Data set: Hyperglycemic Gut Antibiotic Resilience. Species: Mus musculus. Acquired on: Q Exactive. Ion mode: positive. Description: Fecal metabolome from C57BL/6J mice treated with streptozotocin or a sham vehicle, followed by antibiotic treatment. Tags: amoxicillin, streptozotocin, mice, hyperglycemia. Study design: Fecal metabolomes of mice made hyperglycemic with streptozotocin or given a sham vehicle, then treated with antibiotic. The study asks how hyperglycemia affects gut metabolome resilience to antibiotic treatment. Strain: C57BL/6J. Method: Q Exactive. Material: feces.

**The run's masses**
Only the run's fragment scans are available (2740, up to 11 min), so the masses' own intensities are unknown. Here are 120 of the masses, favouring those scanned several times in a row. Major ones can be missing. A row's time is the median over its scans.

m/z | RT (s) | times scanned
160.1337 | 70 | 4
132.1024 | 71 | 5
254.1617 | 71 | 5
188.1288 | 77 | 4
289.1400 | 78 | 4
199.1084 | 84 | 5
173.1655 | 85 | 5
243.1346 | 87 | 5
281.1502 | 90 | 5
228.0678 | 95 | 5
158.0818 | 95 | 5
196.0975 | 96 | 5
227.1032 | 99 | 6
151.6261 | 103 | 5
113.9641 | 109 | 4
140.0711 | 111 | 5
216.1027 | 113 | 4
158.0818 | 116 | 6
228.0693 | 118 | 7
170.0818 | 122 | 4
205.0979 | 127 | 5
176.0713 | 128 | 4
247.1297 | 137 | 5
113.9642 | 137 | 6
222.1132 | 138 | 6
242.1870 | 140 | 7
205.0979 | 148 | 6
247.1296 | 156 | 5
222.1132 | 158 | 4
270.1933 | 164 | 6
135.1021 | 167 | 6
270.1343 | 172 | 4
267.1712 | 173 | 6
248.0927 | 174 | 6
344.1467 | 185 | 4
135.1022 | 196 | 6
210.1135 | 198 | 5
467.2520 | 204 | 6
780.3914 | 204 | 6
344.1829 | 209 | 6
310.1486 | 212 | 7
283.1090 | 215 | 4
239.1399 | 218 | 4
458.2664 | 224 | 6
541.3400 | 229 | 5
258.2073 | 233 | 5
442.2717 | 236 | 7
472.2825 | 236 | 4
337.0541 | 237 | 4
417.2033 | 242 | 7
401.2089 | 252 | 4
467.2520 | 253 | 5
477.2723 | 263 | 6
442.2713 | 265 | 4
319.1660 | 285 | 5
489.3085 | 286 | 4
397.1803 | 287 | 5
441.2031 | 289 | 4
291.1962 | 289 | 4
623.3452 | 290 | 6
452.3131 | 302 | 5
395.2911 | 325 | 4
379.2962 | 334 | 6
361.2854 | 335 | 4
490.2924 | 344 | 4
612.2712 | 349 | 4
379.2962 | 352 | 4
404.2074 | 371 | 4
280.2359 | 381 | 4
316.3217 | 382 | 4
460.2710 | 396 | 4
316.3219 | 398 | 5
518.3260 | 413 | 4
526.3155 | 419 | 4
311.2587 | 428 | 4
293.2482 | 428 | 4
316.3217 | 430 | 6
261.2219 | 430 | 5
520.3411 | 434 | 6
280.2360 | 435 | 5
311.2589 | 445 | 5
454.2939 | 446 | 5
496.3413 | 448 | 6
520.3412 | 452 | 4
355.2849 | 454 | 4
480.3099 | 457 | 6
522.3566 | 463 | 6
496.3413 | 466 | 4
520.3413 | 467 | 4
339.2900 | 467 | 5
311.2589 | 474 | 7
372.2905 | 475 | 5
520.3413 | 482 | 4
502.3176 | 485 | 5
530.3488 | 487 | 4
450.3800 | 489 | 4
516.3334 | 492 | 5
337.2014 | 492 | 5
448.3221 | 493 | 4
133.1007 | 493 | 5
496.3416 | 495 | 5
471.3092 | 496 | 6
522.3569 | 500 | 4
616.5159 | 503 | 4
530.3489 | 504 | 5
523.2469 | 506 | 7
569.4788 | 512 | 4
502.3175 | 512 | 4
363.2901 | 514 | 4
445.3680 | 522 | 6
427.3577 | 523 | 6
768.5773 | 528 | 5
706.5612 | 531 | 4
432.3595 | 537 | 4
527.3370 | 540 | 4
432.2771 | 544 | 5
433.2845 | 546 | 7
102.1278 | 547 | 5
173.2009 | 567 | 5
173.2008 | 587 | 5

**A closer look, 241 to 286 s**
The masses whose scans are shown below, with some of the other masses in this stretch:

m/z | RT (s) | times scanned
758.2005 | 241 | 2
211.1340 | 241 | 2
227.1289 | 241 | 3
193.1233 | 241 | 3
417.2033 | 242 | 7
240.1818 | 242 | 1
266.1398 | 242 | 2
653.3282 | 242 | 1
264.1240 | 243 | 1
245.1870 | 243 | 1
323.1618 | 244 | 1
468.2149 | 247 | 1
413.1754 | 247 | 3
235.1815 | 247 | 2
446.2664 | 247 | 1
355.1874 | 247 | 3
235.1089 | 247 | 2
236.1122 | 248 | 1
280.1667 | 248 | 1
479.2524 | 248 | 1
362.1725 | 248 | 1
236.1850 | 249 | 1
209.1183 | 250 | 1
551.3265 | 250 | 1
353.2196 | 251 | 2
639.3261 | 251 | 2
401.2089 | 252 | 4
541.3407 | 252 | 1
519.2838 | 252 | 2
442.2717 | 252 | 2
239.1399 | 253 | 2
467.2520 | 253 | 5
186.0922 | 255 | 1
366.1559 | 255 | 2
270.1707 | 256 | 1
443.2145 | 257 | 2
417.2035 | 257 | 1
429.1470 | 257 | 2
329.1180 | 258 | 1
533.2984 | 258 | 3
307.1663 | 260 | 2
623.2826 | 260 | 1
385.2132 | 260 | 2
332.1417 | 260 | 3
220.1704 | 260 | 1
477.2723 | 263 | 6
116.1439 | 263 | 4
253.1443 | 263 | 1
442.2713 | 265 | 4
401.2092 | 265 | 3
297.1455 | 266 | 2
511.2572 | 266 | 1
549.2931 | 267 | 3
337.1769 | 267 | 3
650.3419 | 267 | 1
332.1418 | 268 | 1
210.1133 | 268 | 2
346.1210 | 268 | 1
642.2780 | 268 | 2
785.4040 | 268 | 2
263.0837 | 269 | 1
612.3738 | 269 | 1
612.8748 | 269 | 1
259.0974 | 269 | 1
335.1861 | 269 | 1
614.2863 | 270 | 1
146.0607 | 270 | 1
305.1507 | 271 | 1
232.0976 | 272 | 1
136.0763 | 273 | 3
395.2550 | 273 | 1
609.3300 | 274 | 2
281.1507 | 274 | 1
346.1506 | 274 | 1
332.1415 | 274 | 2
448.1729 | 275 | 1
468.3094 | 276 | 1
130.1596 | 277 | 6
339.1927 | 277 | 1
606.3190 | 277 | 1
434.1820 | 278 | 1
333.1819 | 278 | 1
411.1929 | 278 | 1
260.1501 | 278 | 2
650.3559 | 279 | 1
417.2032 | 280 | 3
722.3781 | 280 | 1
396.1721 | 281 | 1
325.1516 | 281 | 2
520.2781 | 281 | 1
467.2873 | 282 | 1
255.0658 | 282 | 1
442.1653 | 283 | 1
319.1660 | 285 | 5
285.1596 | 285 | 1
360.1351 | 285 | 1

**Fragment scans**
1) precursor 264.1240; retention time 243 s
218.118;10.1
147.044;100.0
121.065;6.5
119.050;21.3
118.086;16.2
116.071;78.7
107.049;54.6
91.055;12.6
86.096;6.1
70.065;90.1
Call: Likely formula C14H17NO4 ([M+H]+, ion C14H18NO4+). Confidence 0.98. Class: Carboxylic acids and derivatives.
Peak formulas, by exact mass: 70.065 C4H8N+ | 86.096 C5H12N+ | 91.055 C7H7+ | 107.049 C7H7O+ | 116.071 C5H10NO2+ | 118.086 C5H12NO2+ | 119.050 C8H7O+ | 121.065 C8H9O+ | 147.044 C9H7O2+ | 218.118 C13H16NO2+
Ranked candidates for C14H17NO4 [M+H]+: 0.20 O=C(O)C1CCCN1C(=O)CCc1ccc(O)cc1 (in silico) | 0.80 none of these

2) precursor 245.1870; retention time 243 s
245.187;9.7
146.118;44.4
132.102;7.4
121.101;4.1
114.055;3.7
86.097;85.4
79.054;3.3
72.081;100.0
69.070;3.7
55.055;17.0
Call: Likely formula C12H24N2O3 ([M+H]+, ion C12H25N2O3+). Confidence 0.99. Class: Carboxylic acids and derivatives.
Peak formulas, by exact mass: 55.055 C4H7+ | 72.081 C4H10N+ | 86.097 C5H12N+ | 121.101 C9H13+ | 132.102 C6H14NO2+ | 146.118 C7H16NO2+ | 245.187 C12H25N2O3+ (precursor)

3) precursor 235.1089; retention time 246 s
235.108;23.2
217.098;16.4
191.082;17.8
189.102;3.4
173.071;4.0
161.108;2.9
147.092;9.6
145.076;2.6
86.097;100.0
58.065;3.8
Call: Precursor ion composition C12H15N2O3+; no structure assigned.
Peak formulas, by exact mass: 147.092 C9H11N2+ | 173.071 C10H9N2O+ | 191.082 C10H11N2O2+ | 217.098 C12H13N2O2+ | 235.108 C12H15N2O3+ (precursor)

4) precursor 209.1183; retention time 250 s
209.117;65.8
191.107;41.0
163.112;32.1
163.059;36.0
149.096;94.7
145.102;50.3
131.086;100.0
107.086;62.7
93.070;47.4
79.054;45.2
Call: Formula only (level 4): ion C12H17O3+; adduct uncertain.
Peak formulas, by exact mass: 79.054 C6H7+ | 93.070 C7H9+ | 107.086 C8H11+ | 131.086 C10H11+ | 145.102 C11H13+ | 149.096 C10H13O+ | 163.112 C11H15O+ | 191.107 C12H15O2+ | 209.117 C12H17O3+ (precursor)

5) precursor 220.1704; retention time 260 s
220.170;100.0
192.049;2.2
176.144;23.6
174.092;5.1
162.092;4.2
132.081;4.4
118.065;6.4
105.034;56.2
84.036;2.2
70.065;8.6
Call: Likely formula C14H21NO ([M+H]+, ion C14H22NO+). Confidence 0.84.
Peak formulas, by exact mass: 70.065 C4H8N+ | 105.034 C7H5O+ | 118.065 C8H8N+ | 132.081 C9H10N+ | 162.092 C10H12NO+ | 176.144 C12H18N+ | 220.170 C14H22NO+ (precursor)

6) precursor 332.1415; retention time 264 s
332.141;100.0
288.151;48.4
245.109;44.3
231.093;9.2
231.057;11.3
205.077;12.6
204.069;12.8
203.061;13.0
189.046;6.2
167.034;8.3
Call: Likely formula C17H18FN3O3 ([M+H]+, ion C17H19FN3O3+). Confidence 0.96. Class: Quinolines and derivatives.
Peak formulas, by exact mass: 189.046 C10H6FN2O+ | 205.077 C11H10FN2O+ | 231.057 C12H8FN2O2+ | 288.151 C16H19FN3O+ | 332.141 C17H19FN3O3+ (precursor)

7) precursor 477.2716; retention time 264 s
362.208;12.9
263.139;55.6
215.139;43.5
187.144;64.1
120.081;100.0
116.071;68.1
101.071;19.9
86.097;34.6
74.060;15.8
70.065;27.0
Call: Likely formula C24H36N4O6 ([M+H]+, ion C24H37N4O6+). Confidence 1.00. Class: Polypeptides.
Peak formulas, by exact mass: 70.065 C4H8N+ | 74.060 C3H8NO+ | 86.097 C5H12N+ | 101.071 C4H9N2O+ | 116.071 C5H10NO2+ | 120.081 C8H10N+ | 187.144 C9H19N2O2+ | 215.139 C10H19N2O3+ | 263.139 C14H19N2O3+ | 362.208 C19H28N3O4+
Ranked candidates for C24H36N4O6 [M+H]+: 0.19 CCC(C)C(NC(=O)C(N)C(C)O)C(=O)NC(Cc1ccccc1)C(=O)N1CCCC1C(=O)O (in silico) | 0.03 CC(C)CC(NC(=O)C(N)C(C)O)C(=O)NC(Cc1ccccc1)C(=O)N1CCCC1C(=O)O (in silico) | 0.78 none of these

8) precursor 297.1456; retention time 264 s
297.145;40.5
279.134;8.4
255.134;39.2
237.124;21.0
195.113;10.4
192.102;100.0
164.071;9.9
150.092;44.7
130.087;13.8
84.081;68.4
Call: Composition C14H21N2O5+; not identified further. Confidence 0.99.
Peak formulas, by exact mass: 84.081 C5H10N+ | 130.087 C6H12NO2+ | 150.092 C9H12NO+ | 164.071 C9H10NO2+ | 192.102 C11H14NO2+ | 195.113 C10H15N2O2+ | 237.124 C12H17N2O3+ | 255.134 C12H19N2O4+ | 279.134 C14H19N2O4+ | 297.145 C14H21N2O5+ (precursor)

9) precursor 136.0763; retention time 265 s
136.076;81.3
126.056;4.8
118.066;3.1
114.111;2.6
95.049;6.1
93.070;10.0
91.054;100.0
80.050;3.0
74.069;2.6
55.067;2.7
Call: Composition C8H10NO+; not identified further. Confidence 1.00.
Peak formulas, by exact mass: 91.054 C7H7+ | 93.070 C7H9+ | 95.049 C6H7O+ | 136.076 C8H10NO+ (precursor)

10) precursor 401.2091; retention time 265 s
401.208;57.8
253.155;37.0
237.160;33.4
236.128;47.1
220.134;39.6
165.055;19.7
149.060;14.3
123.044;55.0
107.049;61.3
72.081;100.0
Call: Likely formula C22H28N2O5 ([M+H]+, ion C22H29N2O5+). Confidence 0.98. Class: Phenols.
Peak formulas, by exact mass: 72.081 C4H10N+ | 107.049 C7H7O+ | 123.044 C7H7O2+ | 149.060 C9H9O2+ | 165.055 C9H9O3+ | 220.134 C13H18NO2+ | 236.128 C13H18NO3+ | 237.160 C13H21N2O2+ | 253.155 C13H21N2O3+ | 401.208 C22H29N2O5+ (precursor)
Ranked candidates for C22H28N2O5 [M+H]+: 0.21 O=C(CCc1ccc(O)cc1)NCCCCNC(=O)CCc1ccc(O)c(O)c1 (in silico) | 0.79 none of these

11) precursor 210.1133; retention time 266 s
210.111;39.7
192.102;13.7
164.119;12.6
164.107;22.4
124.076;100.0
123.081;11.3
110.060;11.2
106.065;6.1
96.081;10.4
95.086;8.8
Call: Likely formula C11H15NO3 ([M+H]+, ion C11H16NO3+). Confidence 0.75.
Peak formulas, by exact mass: 95.086 C7H11+ | 96.081 C6H10N+ | 106.065 C7H8N+ | 110.060 C6H8NO+ | 123.081 C8H11O+ | 124.076 C7H10NO+ | 164.107 C10H14NO+ | 192.102 C11H14NO2+ | 210.111 C11H16NO3+ (precursor)

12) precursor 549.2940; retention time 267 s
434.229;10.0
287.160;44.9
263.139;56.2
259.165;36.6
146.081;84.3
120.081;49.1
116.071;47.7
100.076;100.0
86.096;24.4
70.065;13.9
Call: Likely formula C27H40N4O8 ([M+H]+, ion C27H41N4O8+). Confidence 0.98.
Peak formulas, by exact mass: 70.065 C4H8N+ | 86.096 C5H12N+ | 100.076 C5H10NO+ | 116.071 C5H10NO2+ | 120.081 C8H10N+ | 146.081 C6H12NO3+ | 259.165 C12H23N2O4+ | 263.139 C14H19N2O3+ | 287.160 C13H23N2O5+ | 434.229 C22H32N3O6+

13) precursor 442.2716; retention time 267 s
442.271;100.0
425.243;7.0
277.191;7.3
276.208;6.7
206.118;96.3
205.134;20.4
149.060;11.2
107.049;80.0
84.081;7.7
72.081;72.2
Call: Likely formula C25H35N3O4 ([M+H]+, ion C25H36N3O4+). Confidence 0.98. Class: Phenols.
Peak formulas, by exact mass: 72.081 C4H10N+ | 84.081 C5H10N+ | 107.049 C7H7O+ | 149.060 C9H9O2+ | 205.134 C12H17N2O+ | 206.118 C12H16NO2+ | 276.208 C16H26N3O+ | 277.191 C16H25N2O2+ | 425.243 C25H33N2O4+ | 442.271 C25H36N3O4+ (precursor)
Ranked candidates for C25H35N3O4 [M+H]+: 0.17 NCCCCN(CCCNC(=O)CCc1ccc(O)cc1)C(=O)CCc1ccc(O)cc1 (in silico) | 0.03 O=C(CCc1ccc(O)cc1)NCCCCNCCCNC(=O)CCc1ccc(O)cc1 (in silico) | 0.80 none of these

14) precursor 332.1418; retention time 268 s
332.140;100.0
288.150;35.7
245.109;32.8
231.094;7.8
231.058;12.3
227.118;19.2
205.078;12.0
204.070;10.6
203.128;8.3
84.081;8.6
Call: Likely formula C17H18FN3O3 ([M+H]+, ion C17H19FN3O3+). Confidence 0.98. Class: Quinolines and derivatives.
Peak formulas, by exact mass: 84.081 C5H10N+ | 204.070 C11H9FN2O+• | 205.078 C11H10FN2O+ | 227.118 C14H15N2O+ | 231.058 C12H8FN2O2+ | 231.094 C13H12FN2O+ | 245.109 C14H14FN2O+ | 288.150 C16H19FN3O+ | 332.140 C17H19FN3O3+ (precursor)

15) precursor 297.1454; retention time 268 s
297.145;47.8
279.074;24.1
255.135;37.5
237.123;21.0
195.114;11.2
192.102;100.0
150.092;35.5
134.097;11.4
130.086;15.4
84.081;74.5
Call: Composition C14H21N2O5+; not identified further. Confidence 0.99. Class: Carboxylic acids and derivatives.
Peak formulas, by exact mass: 84.081 C5H10N+ | 130.086 C6H12NO2+ | 134.097 C9H12N+ | 150.092 C9H12NO+ | 192.102 C11H14NO2+ | 195.114 C10H15N2O2+ | 237.123 C12H17N2O3+ | 255.135 C12H19N2O4+ | 297.145 C14H21N2O5+ (precursor)

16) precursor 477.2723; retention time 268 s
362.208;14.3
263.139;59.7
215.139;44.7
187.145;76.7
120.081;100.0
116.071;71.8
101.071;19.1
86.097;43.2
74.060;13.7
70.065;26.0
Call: Likely formula C24H36N4O6 ([M+H]+, ion C24H37N4O6+). Confidence 1.00.
Peak formulas, by exact mass: 70.065 C4H8N+ | 74.060 C3H8NO+ | 86.097 C5H12N+ | 101.071 C4H9N2O+ | 116.071 C5H10NO2+ | 120.081 C8H10N+ | 187.145 C9H19N2O2+ | 215.139 C10H19N2O3+ | 263.139 C14H19N2O3+ | 362.208 C19H28N3O4+
Ranked candidates for C24H36N4O6 [M+H]+: 0.19 CCC(C)C(NC(=O)C(N)C(C)O)C(=O)NC(Cc1ccccc1)C(=O)N1CCCC1C(=O)O (in silico) | 0.03 CC(C)CC(NC(=O)C(N)C(C)O)C(=O)NC(Cc1ccccc1)C(=O)N1CCCC1C(=O)O (in silico) | 0.78 none of these

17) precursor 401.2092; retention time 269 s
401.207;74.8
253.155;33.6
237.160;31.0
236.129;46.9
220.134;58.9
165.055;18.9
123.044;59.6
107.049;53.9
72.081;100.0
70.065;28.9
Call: Likely formula C22H28N2O5 ([M+H]+, ion C22H29N2O5+). Confidence 0.98. Class: Phenols.
Peak formulas, by exact mass: 70.065 C4H8N+ | 72.081 C4H10N+ | 107.049 C7H7O+ | 123.044 C7H7O2+ | 165.055 C9H9O3+ | 220.134 C13H18NO2+ | 236.129 C13H18NO3+ | 237.160 C13H21N2O2+ | 253.155 C13H21N2O3+ | 401.207 C22H29N2O5+ (precursor)
Ranked candidates for C22H28N2O5 [M+H]+: 0.21 O=C(CCc1ccc(O)cc1)NCCCCNC(=O)CCc1ccc(O)c(O)c1 (in silico) | 0.79 none of these

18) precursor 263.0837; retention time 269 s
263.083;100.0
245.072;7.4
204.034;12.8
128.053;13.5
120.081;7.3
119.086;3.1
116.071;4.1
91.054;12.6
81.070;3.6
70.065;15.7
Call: Likely formula C13H11FN2O3 ([M+H]+, ion C13H12FN2O3+). Confidence 0.94. Class: Quinolines and derivatives.
Peak formulas, by exact mass: 70.065 C4H8N+ | 81.070 C6H9+ | 91.054 C7H7+ | 120.081 C8H10N+ | 204.034 C10H5FN2O2+• | 245.072 C13H10FN2O2+ | 263.083 C13H12FN2O3+ (precursor)
Ranked candidates for C13H11FN2O3 [M+H]+: 0.35 Nc1cc2c(cc1F)c(=O)c(C(=O)O)cn2C1CC1 | 0.65 none of these

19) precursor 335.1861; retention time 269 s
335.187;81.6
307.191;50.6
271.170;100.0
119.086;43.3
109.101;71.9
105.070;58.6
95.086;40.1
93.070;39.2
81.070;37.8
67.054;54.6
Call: Level 4: C19H27O5+.
Peak formulas, by exact mass: 67.054 C5H7+ | 81.070 C6H9+ | 93.070 C7H9+ | 95.086 C7H11+ | 105.070 C8H9+ | 109.101 C8H13+ | 119.086 C9H11+ | 271.170 C18H23O2+ | 307.191 C18H27O4+ | 335.187 C19H27O5+ (precursor)

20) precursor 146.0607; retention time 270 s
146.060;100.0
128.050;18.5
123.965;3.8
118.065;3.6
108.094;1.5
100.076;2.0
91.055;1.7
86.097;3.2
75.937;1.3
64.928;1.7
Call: Composition C9H8NO+; not identified further. Confidence 1.00.
Peak formulas, by exact mass: 91.055 C7H7+ | 118.065 C8H8N+ | 128.050 C9H6N+ | 146.060 C9H8NO+ (precursor)

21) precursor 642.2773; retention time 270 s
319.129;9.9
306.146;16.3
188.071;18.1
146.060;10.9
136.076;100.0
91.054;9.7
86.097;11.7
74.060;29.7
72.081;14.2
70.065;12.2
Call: Likely formula C31H39N5O10 ([M+H]+, ion C31H40N5O10+). Confidence 0.98. Class: Carboxylic acids and derivatives.
Peak formulas, by exact mass: 70.065 C4H8N+ | 72.081 C4H10N+ | 74.060 C3H8NO+ | 86.097 C5H12N+ | 91.054 C7H7+ | 136.076 C8H10NO+ | 146.060 C9H8NO+ | 188.071 C11H10NO2+ | 306.146 C15H20N3O4+ | 319.129 C16H19N2O5+
Ranked candidates for C31H39N5O10 [M+H]+: 0.21 CC(O)C(=O)NC(C(=O)NC(Cc1ccc(O)cc1)C(=O)NC(C(=O)NC(Cc1c[nH]c2ccccc12)C(=O)O)C(C)O)C(C)O (in silico) | 0.79 none of these

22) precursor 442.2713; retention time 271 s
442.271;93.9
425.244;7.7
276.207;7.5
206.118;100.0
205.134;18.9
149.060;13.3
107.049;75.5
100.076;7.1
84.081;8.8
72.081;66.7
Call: Likely formula C25H35N3O4 ([M+H]+, ion C25H36N3O4+). Confidence 0.98. Class: Phenols.
Peak formulas, by exact mass: 72.081 C4H10N+ | 84.081 C5H10N+ | 100.076 C5H10NO+ | 107.049 C7H7O+ | 149.060 C9H9O2+ | 205.134 C12H17N2O+ | 206.118 C12H16NO2+ | 276.207 C16H26N3O+ | 425.244 C25H33N2O4+ | 442.271 C25H36N3O4+ (precursor)
Ranked candidates for C25H35N3O4 [M+H]+: 0.17 NCCCCN(CCCNC(=O)CCc1ccc(O)cc1)C(=O)CCc1ccc(O)cc1 (in silico) | 0.03 O=C(CCc1ccc(O)cc1)NCCCCNCCCNC(=O)CCc1ccc(O)cc1 (in silico) | 0.80 none of these

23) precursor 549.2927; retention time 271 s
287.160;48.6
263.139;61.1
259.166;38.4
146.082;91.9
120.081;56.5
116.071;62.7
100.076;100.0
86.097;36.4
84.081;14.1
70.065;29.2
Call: Likely formula C27H40N4O8 ([M+H]+, ion C27H41N4O8+). Confidence 0.97.
Peak formulas, by exact mass: 70.065 C4H8N+ | 84.081 C5H10N+ | 86.097 C5H12N+ | 100.076 C5H10NO+ | 116.071 C5H10NO2+ | 120.081 C8H10N+ | 146.082 C6H12NO3+ | 259.166 C12H23N2O4+ | 263.139 C14H19N2O3+ | 287.160 C13H23N2O5+

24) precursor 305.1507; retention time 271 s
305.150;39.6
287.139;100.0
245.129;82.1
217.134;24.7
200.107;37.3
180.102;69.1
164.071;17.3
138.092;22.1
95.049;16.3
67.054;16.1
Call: Likely formula C16H20N2O4 ([M+H]+, ion C16H21N2O4+). Confidence 0.79.
Peak formulas, by exact mass: 67.054 C5H7+ | 95.049 C6H7O+ | 138.092 C8H12NO+ | 164.071 C9H10NO2+ | 180.102 C10H14NO2+ | 200.107 C13H14NO+ | 217.134 C13H17N2O+ | 245.129 C14H17N2O2+ | 287.139 C16H19N2O3+ | 305.150 C16H21N2O4+ (precursor)

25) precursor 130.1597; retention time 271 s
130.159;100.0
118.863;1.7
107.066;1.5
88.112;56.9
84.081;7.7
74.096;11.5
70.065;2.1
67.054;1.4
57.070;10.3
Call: Composition C8H20N+; not identified further. Confidence 1.00. Class: Organonitrogen compounds.
Peak formulas, by exact mass: 57.070 C4H9+ | 74.096 C4H12N+ | 88.112 C5H14N+ | 130.159 C8H20N+ (precursor)

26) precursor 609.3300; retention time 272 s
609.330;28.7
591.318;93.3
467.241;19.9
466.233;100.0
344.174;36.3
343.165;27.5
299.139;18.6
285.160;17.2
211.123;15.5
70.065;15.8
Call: Likely formula C33H44N4O7 ([M+H]+, ion C33H45N4O7+). Confidence 0.94. Class: Tetrapyrroles and derivatives.
Peak formulas, by exact mass: 70.065 C4H8N+ | 211.123 C14H15N2+ | 285.160 C17H21N2O2+ | 299.139 C17H19N2O3+ | 343.165 C19H23N2O4+ | 344.174 C19H24N2O4+• | 466.233 C26H32N3O5+ | 467.241 C26H33N3O5+• | 591.318 C33H43N4O6+ | 609.330 C33H45N4O7+ (precursor)

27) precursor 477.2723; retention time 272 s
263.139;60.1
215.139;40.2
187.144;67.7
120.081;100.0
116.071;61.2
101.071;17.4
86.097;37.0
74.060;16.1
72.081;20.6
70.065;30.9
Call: Likely formula C24H36N4O6 ([M+H]+, ion C24H37N4O6+). Confidence 1.00. Class: Polypeptides.
Peak formulas, by exact mass: 70.065 C4H8N+ | 72.081 C4H10N+ | 74.060 C3H8NO+ | 86.097 C5H12N+ | 101.071 C4H9N2O+ | 116.071 C5H10NO2+ | 120.081 C8H10N+ | 187.144 C9H19N2O2+ | 215.139 C10H19N2O3+ | 263.139 C14H19N2O3+
Ranked candidates for C24H36N4O6 [M+H]+: 0.19 CCC(C)C(NC(=O)C(N)C(C)O)C(=O)NC(Cc1ccccc1)C(=O)N1CCCC1C(=O)O (in silico) | 0.03 CC(C)CC(NC(=O)C(N)C(C)O)C(=O)NC(Cc1ccccc1)C(=O)N1CCCC1C(=O)O (in silico) | 0.78 none of these

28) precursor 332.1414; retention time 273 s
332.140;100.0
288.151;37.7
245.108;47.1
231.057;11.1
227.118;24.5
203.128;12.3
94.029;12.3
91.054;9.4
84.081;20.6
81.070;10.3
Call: Likely formula C17H18FN3O3 ([M+H]+, ion C17H19FN3O3+). Confidence 0.99. Class: Quinolines and derivatives.
Peak formulas, by exact mass: 81.070 C6H9+ | 84.081 C5H10N+ | 91.054 C7H7+ | 94.029 C5H4NO+ | 227.118 C14H15N2O+ | 231.057 C12H8FN2O2+ | 288.151 C16H19FN3O+ | 332.140 C17H19FN3O3+ (precursor)

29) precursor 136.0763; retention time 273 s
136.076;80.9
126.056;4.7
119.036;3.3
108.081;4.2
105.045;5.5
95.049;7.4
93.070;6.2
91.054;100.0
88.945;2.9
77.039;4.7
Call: Composition C8H10NO+; not identified further. Confidence 1.00.
Peak formulas, by exact mass: 77.039 C6H5+ | 91.054 C7H7+ | 93.070 C7H9+ | 95.049 C6H7O+ | 108.081 C7H10N+ | 136.076 C8H10NO+ (precursor)

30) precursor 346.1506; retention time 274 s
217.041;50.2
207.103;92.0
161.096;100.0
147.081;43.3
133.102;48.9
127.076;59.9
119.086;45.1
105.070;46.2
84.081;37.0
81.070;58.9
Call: Composition C15H24NO8+; not identified further. Confidence 0.99.
Peak formulas, by exact mass: 81.070 C6H9+ | 105.070 C8H9+ | 119.086 C9H11+ | 127.076 C7H11O2+ | 133.102 C10H13+ | 147.081 C10H11O+ | 161.096 C11H13O+ | 207.103 C12H15O3+

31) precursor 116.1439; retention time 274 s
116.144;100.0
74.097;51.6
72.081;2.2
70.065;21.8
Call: Likely formula C7H17N ([M+H]+, ion C7H18N+). Confidence 0.95. Class: Organonitrogen compounds.
Peak formulas, by exact mass: 72.081 C4H10N+ | 74.097 C4H12N+ | 116.144 C7H18N+ (precursor)

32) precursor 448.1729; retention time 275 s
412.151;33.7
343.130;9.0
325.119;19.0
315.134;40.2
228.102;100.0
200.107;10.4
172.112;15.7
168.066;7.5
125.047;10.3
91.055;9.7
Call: Ion C21H26N3O8+; neutral C21H25N3O8, RDBE 11; structure open.
Peak formulas, by exact mass: 91.055 C7H7+ | 125.047 C6H7NO2+• | 168.066 C8H10NO3+ | 172.112 C12H14N+ | 200.107 C13H14NO+ | 228.102 C14H14NO2+ | 315.134 C17H19N2O4+ | 325.119 C18H17N2O4+ | 343.130 C18H19N2O5+ | 412.151 C21H22N3O6+

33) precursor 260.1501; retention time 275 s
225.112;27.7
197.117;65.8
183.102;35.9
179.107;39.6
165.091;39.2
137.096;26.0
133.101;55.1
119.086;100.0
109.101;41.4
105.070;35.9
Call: Composition C12H22NO5+; not identified further. Confidence 1.00.
Peak formulas, by exact mass: 105.070 C8H9+ | 109.101 C8H13+ | 119.086 C9H11+ | 133.101 C10H13+ | 137.096 C9H13O+ | 165.091 C10H13O2+ | 179.107 C11H15O2+ | 183.102 C10H15O3+ | 197.117 C11H17O3+ | 225.112 C12H17O4+

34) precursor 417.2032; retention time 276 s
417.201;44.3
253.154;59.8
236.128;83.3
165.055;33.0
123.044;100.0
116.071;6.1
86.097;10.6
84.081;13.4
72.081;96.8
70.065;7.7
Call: Likely formula C22H28N2O6 ([M+H]+, ion C22H29N2O6+). Confidence 1.00.
Peak formulas, by exact mass: 70.065 C4H8N+ | 72.081 C4H10N+ | 84.081 C5H10N+ | 86.097 C5H12N+ | 116.071 C5H10NO2+ | 123.044 C7H7O2+ | 165.055 C9H9O3+ | 236.128 C13H18NO3+ | 253.154 C13H21N2O3+ | 417.201 C22H29N2O6+ (precursor)
Ranked candidates for C22H28N2O6 [M+H]+: 0.20 O=C(CCc1ccc(O)c(O)c1)NCCCCNC(=O)CCc1ccc(O)c(O)c1 (in silico) | 0.04 O=C(CCc1ccc(O)cc1O)NCCCCNC(=O)CCc1ccc(O)cc1O | 0.76 none of these

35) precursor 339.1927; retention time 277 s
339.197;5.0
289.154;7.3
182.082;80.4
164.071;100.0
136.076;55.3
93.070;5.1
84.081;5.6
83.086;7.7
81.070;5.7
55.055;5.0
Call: Ion formula probably C17H27N2O5+. This ion alone may not settle the call. Confidence 0.67.
Peak formulas, by exact mass: 55.055 C4H7+ | 81.070 C6H9+ | 83.086 C6H11+ | 84.081 C5H10N+ | 93.070 C7H9+ | 136.076 C8H10NO+ | 164.071 C9H10NO2+ | 182.082 C9H12NO3+ | 289.154 C16H21N2O3+

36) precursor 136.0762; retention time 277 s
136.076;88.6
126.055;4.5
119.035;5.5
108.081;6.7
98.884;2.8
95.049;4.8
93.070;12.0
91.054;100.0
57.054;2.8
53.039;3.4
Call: Composition C8H10NO+; not identified further. Confidence 1.00.
Peak formulas, by exact mass: 91.054 C7H7+ | 93.070 C7H9+ | 95.049 C6H7O+ | 108.081 C7H10N+ | 136.076 C8H10NO+ (precursor)

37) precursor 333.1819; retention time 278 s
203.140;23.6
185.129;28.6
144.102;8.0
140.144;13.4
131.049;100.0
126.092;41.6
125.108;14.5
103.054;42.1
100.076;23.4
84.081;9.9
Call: Likely formula C18H24N2O4 ([M+H]+, ion C18H25N2O4+). Confidence 0.92. Class: Cinnamic acids and derivatives.
Peak formulas, by exact mass: 84.081 C5H10N+ | 100.076 C5H10NO+ | 103.054 C8H7+ | 125.108 C7H13N2+ | 126.092 C7H12NO+ | 131.049 C9H7O+ | 140.144 C9H18N+ | 144.102 C7H14NO2+ | 185.129 C9H17N2O2+ | 203.140 C9H19N2O3+

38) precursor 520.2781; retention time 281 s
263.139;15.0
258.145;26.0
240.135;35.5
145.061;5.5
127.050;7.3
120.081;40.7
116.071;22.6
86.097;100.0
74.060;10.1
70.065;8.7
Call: Likely formula C25H37N5O7 ([M+H]+, ion C25H38N5O7+). Confidence 0.99.
Peak formulas, by exact mass: 70.065 C4H8N+ | 74.060 C3H8NO+ | 86.097 C5H12N+ | 116.071 C5H10NO2+ | 120.081 C8H10N+ | 127.050 C5H7N2O2+ | 145.061 C5H9N2O3+ | 240.135 C11H18N3O3+ | 258.145 C11H20N3O4+ | 263.139 C14H19N2O3+

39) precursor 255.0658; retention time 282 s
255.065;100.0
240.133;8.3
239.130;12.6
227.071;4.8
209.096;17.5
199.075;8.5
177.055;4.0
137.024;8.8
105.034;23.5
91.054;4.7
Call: Likely formula C15H10O4 ([M+H]+, ion C15H11O4+). Confidence 0.95.
Peak formulas, by exact mass: 91.054 C7H7+ | 105.034 C7H5O+ | 137.024 C7H5O3+ | 199.075 C13H11O2+ | 227.071 C14H11O3+ | 255.065 C15H11O4+ (precursor)
Ranked candidates for C15H10O4 [M+H]+: 0.08 Hispidol, O=C1C(=Cc2ccc(O)cc2)Oc2cc(O)ccc21 | 0.05 3,7-dihydroxyflavone, O=c1c(O)c(-c2ccccc2)oc2cc(O)ccc12 | 0.87 none of these

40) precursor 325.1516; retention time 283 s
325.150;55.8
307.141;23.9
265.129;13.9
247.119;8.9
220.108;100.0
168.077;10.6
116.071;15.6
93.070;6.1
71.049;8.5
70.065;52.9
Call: Composition C14H21N4O5+; not identified further. Confidence 0.99. Class: Carboxylic acids and derivatives.
Peak formulas, by exact mass: 70.065 C4H8N+ | 71.049 C4H7O+ | 93.070 C7H9+ | 116.071 C5H10NO2+ | 168.077 C7H10N3O2+ | 220.108 C11H14N3O2+ | 247.119 C12H15N4O2+ | 265.129 C12H17N4O3+ | 307.141 C14H19N4O4+ | 325.150 C14H21N4O5+ (precursor)

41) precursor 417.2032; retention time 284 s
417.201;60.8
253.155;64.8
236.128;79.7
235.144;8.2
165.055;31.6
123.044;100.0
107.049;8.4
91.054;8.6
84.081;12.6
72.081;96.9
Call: Likely formula C22H28N2O6 ([M+H]+, ion C22H29N2O6+). Confidence 0.99.
Peak formulas, by exact mass: 72.081 C4H10N+ | 84.081 C5H10N+ | 91.054 C7H7+ | 107.049 C7H7O+ | 123.044 C7H7O2+ | 165.055 C9H9O3+ | 235.144 C13H19N2O2+ | 236.128 C13H18NO3+ | 253.155 C13H21N2O3+ | 417.201 C22H29N2O6+ (precursor)
Ranked candidates for C22H28N2O6 [M+H]+: 0.20 O=C(CCc1ccc(O)c(O)c1)NCCCCNC(=O)CCc1ccc(O)c(O)c1 (in silico) | 0.04 O=C(CCc1ccc(O)cc1O)NCCCCNC(=O)CCc1ccc(O)cc1O | 0.76 none of these

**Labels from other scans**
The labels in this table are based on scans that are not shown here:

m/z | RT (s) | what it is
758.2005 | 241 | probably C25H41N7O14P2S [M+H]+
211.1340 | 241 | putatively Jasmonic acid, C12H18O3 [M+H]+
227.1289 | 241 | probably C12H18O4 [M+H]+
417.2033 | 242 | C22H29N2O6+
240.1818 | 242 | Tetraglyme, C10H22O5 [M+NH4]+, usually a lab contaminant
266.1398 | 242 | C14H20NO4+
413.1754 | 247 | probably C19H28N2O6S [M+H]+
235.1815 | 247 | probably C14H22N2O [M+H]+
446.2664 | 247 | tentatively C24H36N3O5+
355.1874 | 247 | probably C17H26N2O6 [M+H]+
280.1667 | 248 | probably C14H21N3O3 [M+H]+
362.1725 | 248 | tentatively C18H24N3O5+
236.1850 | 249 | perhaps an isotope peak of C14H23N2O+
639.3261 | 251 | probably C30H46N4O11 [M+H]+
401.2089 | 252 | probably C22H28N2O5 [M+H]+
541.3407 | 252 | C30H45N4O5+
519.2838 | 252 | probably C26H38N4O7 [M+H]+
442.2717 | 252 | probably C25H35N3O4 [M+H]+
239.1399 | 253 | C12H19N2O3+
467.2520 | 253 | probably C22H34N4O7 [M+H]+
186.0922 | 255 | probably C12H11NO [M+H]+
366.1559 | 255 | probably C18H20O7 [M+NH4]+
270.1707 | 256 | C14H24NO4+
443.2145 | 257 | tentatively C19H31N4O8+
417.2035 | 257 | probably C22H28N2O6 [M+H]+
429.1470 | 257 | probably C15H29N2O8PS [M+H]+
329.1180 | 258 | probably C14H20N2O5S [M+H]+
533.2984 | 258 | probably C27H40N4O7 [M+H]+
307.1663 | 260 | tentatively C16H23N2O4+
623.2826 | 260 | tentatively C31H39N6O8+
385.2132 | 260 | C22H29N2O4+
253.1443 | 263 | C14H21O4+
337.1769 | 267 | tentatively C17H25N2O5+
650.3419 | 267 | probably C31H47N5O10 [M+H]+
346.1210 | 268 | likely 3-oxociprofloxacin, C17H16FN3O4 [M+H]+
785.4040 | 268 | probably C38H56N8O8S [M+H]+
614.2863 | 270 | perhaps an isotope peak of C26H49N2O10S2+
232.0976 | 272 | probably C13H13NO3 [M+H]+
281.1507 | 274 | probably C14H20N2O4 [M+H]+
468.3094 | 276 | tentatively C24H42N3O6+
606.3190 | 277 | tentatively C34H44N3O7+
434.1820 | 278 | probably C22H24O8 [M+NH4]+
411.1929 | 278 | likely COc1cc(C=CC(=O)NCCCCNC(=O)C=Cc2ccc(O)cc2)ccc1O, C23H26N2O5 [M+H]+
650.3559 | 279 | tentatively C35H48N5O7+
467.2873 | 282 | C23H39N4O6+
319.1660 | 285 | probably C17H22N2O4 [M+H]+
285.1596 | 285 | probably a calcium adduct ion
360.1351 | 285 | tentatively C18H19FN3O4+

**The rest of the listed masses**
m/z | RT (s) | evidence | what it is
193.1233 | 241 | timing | probably [M+H-H2O]+ of the molecule that gives 211.1340 (putatively Jasmonic acid)
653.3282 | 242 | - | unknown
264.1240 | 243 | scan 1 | probably C14H17NO4 [M+H]+
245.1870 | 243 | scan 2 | probably C12H24N2O3 [M+H]+
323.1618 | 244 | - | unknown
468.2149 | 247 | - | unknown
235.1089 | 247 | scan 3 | C12H15N2O3+
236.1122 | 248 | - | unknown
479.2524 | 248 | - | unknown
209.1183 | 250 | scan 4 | C12H17O3+
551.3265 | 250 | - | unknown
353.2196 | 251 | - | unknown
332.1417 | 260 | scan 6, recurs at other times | probably C17H18FN3O3 [M+H]+ (perhaps background, or a peak's tail)
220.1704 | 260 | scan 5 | probably C14H21NO [M+H]+
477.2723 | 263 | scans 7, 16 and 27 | probably C24H36N4O6 [M+H]+
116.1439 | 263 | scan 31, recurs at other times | probably C7H17N [M+H]+ (perhaps background, or a peak's tail)
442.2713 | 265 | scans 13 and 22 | probably C25H35N3O4 [M+H]+
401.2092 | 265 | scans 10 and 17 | probably C22H28N2O5 [M+H]+
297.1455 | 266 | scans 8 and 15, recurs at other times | C14H21N2O5+ (perhaps background, or a peak's tail)
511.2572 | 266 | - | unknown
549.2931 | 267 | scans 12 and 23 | probably C27H40N4O8 [M+H]+
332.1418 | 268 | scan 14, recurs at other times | probably C17H18FN3O3 [M+H]+ (perhaps background, or a peak's tail)
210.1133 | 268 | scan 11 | probably C11H15NO3 [M+H]+
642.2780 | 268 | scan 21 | probably C31H39N5O10 [M+H]+
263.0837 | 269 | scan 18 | probably C13H11FN2O3 [M+H]+
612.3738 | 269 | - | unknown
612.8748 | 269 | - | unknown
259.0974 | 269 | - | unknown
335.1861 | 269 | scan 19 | C19H27O5+
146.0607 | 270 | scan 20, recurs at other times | C9H8NO+ (perhaps background, or a peak's tail)
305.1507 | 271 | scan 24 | probably C16H20N2O4 [M+H]+
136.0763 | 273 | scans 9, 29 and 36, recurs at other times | C8H10NO+ (perhaps background, or a peak's tail)
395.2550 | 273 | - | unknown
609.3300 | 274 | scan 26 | probably C33H44N4O7 [M+H]+
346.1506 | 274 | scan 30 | C15H24NO8+
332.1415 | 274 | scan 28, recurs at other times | probably C17H18FN3O3 [M+H]+ (perhaps background, or a peak's tail)
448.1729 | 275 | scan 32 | C21H26N3O8+
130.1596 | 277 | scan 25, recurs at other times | C8H20N+ (perhaps background, or a peak's tail)
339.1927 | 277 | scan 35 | tentatively C17H27N2O5+
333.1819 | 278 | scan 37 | probably C18H24N2O4 [M+H]+
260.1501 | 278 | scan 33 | C12H22NO5+
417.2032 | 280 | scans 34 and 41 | probably C22H28N2O6 [M+H]+
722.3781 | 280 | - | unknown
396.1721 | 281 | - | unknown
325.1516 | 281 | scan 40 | C14H21N4O5+
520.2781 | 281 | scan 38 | probably C25H37N5O7 [M+H]+
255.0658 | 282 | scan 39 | probably C15H10O4 [M+H]+
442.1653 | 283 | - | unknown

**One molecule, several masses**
- At 241 s, 2 masses probably come from one molecule, putatively Jasmonic acid (C12H18O3): 211.1340 [M+H]+ and 193.1233 [M+H-H2O]+.